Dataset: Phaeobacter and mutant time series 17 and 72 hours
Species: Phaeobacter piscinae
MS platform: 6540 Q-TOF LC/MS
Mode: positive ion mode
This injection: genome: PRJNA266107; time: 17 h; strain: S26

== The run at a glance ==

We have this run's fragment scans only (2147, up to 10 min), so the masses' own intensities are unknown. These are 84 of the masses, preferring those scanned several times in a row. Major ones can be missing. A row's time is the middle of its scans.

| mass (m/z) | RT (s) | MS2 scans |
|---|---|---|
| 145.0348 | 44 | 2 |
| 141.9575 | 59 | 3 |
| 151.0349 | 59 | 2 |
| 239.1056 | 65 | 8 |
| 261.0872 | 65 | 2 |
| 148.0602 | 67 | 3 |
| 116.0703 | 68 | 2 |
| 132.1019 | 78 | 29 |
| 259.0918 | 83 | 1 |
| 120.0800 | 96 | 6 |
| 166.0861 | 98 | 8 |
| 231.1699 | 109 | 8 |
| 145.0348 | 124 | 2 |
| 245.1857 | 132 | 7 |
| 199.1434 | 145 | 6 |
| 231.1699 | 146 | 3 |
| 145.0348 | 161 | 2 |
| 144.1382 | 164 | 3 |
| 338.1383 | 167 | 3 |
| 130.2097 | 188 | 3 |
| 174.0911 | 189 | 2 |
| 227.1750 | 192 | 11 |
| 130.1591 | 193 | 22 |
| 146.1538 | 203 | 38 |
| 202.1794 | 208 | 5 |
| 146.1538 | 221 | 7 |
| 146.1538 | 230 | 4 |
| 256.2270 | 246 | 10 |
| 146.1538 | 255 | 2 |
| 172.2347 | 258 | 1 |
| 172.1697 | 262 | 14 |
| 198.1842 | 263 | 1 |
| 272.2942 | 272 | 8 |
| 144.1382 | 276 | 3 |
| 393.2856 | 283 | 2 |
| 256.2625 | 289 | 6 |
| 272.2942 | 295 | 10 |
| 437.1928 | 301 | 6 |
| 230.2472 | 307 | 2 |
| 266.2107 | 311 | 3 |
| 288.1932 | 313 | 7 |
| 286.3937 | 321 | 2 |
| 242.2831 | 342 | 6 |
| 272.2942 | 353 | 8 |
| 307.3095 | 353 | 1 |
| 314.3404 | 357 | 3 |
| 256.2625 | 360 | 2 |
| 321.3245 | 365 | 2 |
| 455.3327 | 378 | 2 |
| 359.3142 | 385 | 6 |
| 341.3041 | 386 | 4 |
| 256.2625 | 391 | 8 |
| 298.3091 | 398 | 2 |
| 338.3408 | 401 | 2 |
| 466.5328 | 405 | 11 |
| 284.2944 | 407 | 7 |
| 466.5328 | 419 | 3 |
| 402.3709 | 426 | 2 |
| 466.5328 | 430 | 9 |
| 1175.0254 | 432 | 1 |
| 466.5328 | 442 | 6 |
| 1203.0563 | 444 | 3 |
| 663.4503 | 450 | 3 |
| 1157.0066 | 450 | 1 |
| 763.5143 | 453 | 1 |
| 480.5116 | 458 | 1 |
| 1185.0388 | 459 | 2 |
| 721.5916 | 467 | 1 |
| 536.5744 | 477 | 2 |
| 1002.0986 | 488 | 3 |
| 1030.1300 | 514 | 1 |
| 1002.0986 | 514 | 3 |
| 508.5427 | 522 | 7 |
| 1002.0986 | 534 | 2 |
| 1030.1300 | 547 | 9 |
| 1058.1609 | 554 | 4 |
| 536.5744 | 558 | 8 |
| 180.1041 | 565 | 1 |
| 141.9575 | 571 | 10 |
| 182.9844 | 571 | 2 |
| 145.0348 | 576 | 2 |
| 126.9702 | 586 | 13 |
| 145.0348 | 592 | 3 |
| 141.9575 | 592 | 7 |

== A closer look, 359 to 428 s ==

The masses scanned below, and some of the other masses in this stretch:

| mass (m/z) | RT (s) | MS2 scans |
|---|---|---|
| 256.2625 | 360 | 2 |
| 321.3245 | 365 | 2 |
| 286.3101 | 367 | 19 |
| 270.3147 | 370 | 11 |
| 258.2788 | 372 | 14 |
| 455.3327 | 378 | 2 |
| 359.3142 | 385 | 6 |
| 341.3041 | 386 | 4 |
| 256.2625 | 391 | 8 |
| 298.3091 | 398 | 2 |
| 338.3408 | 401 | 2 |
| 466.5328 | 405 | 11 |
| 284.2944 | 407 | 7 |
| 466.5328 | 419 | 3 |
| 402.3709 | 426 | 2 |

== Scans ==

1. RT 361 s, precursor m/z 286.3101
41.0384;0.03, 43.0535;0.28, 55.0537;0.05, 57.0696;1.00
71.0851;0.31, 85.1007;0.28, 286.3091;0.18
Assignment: The ion is C18H40NO+.
Fragment ions:
- m/z 43.0535 C3H7+
- m/z 55.0537 C4H7+
- m/z 57.0696 C4H9+
- m/z 71.0851 C5H11+
- m/z 85.1007 C6H13+
- m/z 286.3091 precursor

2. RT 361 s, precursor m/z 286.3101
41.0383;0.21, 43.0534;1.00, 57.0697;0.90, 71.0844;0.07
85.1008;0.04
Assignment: The ion is C18H40NO+.
Fragment ions:
- m/z 41.0383 C3H5+
- m/z 43.0534 C3H7+
- m/z 57.0697 C4H9+
- m/z 71.0844 C5H11+
- m/z 85.1008 C6H13+

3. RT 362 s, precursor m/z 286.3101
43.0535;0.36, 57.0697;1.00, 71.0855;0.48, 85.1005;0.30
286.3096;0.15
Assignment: The ion is C18H40NO+.
Fragment ions:
- m/z 43.0535 C3H7+
- m/z 57.0697 C4H9+
- m/z 71.0855 C5H11+
- m/z 85.1005 C6H13+
- m/z 286.3096 precursor

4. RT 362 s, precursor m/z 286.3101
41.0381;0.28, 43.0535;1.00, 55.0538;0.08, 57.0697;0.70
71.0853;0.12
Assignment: The ion is C18H40NO+.
Fragment ions:
- m/z 41.0381 C3H5+
- m/z 43.0535 C3H7+
- m/z 55.0538 C4H7+
- m/z 57.0697 C4H9+
- m/z 71.0853 C5H11+

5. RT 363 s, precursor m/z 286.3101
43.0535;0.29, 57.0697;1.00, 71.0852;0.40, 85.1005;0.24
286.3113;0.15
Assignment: The ion is C18H40NO+.
Fragment ions:
- m/z 43.0535 C3H7+
- m/z 57.0697 C4H9+
- m/z 71.0852 C5H11+
- m/z 85.1005 C6H13+
- m/z 286.3113 precursor

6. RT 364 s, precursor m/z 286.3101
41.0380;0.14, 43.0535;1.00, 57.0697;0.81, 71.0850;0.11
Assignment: The ion is C18H40NO+.
Fragment ions:
- m/z 41.0380 C3H5+
- m/z 43.0535 C3H7+
- m/z 57.0697 C4H9+
- m/z 71.0850 C5H11+

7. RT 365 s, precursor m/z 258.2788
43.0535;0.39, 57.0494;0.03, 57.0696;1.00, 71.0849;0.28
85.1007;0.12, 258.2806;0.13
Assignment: The ion is C16H36NO+.
Fragment ions:
- m/z 43.0535 C3H7+
- m/z 57.0696 C4H9+
- m/z 71.0849 C5H11+ (C11H25NO lost)
- m/z 85.1007 C6H13+ (C10H23NO lost)
- m/z 258.2806 precursor

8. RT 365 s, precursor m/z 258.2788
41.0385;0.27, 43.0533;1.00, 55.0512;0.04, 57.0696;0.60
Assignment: The ion is C16H36NO+.
Fragment ions:
- m/z 41.0385 C3H5+
- m/z 43.0533 C3H7+
- m/z 57.0696 C4H9+

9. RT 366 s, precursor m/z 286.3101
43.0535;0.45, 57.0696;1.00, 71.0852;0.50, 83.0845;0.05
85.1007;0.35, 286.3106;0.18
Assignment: The ion is C18H40NO+.
Fragment ions:
- m/z 43.0535 C3H7+
- m/z 57.0696 C4H9+
- m/z 71.0852 C5H11+
- m/z 83.0845 C6H11+
- m/z 85.1007 C6H13+
- m/z 286.3106 precursor

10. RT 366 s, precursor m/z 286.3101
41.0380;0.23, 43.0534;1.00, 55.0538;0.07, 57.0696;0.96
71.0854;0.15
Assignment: The ion is C18H40NO+.
Fragment ions:
- m/z 41.0380 C3H5+
- m/z 43.0534 C3H7+
- m/z 55.0538 C4H7+
- m/z 57.0696 C4H9+
- m/z 71.0854 C5H11+

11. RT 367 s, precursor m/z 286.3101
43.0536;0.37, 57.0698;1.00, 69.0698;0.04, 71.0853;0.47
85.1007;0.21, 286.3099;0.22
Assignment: The ion is C18H40NO+.
Fragment ions:
- m/z 43.0536 C3H7+
- m/z 57.0698 C4H9+
- m/z 71.0853 C5H11+
- m/z 85.1007 C6H13+
- m/z 286.3099 precursor

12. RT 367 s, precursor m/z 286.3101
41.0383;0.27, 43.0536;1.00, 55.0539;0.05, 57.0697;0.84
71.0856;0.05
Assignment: The ion is C18H40NO+.
Fragment ions:
- m/z 41.0383 C3H5+
- m/z 43.0536 C3H7+
- m/z 55.0539 C4H7+
- m/z 57.0697 C4H9+
- m/z 71.0856 C5H11+

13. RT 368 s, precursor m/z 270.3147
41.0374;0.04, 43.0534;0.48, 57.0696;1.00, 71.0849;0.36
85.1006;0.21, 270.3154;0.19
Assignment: The ion is C18H40N+.
Fragment ions:
- m/z 43.0534 C3H7+
- m/z 57.0696 C4H9+
- m/z 71.0849 C5H11+ (C13H29N lost)
- m/z 85.1006 C6H13+ (C12H27N lost)
- m/z 270.3154 precursor

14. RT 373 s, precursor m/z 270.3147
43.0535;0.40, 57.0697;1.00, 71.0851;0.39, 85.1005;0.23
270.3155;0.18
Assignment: The ion is C18H40N+. Likely class: Organonitrogen compounds.
Fragment ions:
- m/z 43.0535 C3H7+
- m/z 57.0697 C4H9+
- m/z 71.0851 C5H11+ (C13H29N lost)
- m/z 85.1005 C6H13+ (C12H27N lost)
- m/z 270.3155 precursor

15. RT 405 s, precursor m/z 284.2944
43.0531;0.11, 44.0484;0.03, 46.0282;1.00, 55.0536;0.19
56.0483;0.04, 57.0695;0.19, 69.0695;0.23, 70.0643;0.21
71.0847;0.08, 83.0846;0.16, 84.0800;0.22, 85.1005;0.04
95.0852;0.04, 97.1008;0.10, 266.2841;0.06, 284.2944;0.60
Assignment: Best ion formula, uncertain: C18H38NO+. A better scan would help confirm this.
Candidates for C18H37NO [M+H]+, with the chance of each:
- 0.30 Dodecanamide, N-hexyl-, CCCCCCCCCCCC(=O)NCCCCCC
- 0.03 N-hexadecylacetamide, CCCCCCCCCCCCCCCCNC(C)=O
- 0.67 not listed
Fragment ions:
- m/z 43.0531 C3H7+
- m/z 46.0282 CH4NO+
- m/z 55.0536 C4H7+
- m/z 57.0695 C4H9+
- m/z 69.0695 C5H9+
- m/z 70.0643 C4H8N+
- m/z 71.0847 C5H11+
- m/z 83.0846 C6H11+
- m/z 84.0800 C5H10N+
- m/z 97.1008 C7H13+ (C11H25NO lost)
- m/z 266.2841 C18H36N+ (H2O lost)
- m/z 284.2944 precursor

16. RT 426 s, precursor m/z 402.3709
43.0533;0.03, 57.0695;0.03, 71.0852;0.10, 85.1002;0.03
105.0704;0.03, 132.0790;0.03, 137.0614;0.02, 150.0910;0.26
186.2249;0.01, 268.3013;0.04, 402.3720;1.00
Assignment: Best ion formula, uncertain: C27H48NO+.
Fragment ions:
- m/z 43.0533 C3H7+
- m/z 57.0695 C4H9+
- m/z 71.0852 C5H11+
- m/z 85.1002 C6H13+
- m/z 105.0704 C8H9+
- m/z 150.0910 C9H12NO+
- m/z 268.3013 C18H38N+ (C9H10O lost)
- m/z 402.3720 precursor

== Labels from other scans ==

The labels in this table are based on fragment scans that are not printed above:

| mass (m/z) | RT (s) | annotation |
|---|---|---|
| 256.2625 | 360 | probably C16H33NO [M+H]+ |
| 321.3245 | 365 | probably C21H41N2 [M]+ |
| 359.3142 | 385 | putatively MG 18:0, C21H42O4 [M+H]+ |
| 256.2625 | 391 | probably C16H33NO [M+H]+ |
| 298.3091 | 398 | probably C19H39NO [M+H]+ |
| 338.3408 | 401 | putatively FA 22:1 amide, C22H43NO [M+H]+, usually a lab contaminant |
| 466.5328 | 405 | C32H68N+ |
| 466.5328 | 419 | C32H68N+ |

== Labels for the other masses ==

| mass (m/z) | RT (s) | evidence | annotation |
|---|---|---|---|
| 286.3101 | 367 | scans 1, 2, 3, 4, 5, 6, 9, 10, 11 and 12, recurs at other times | C18H40NO+ (perhaps background, or a peak's tail) |
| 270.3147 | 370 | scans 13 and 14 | C18H40N+ |
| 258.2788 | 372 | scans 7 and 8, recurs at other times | C16H36NO+ (perhaps background, or a peak's tail) |
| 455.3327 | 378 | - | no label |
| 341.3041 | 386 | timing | probably [M+H-H2O]+ of the molecule that gives 359.3142 (putatively MG 18:0) |
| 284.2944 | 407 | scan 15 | tentatively C18H38NO+ |
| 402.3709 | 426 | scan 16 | tentatively C27H48NO+ |

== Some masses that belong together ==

- At 385 s, 2 masses probably come from one molecule, putatively MG 18:0 (C21H42O4): 359.3142 [M+H]+ and 341.3041 [M+H-H2O]+.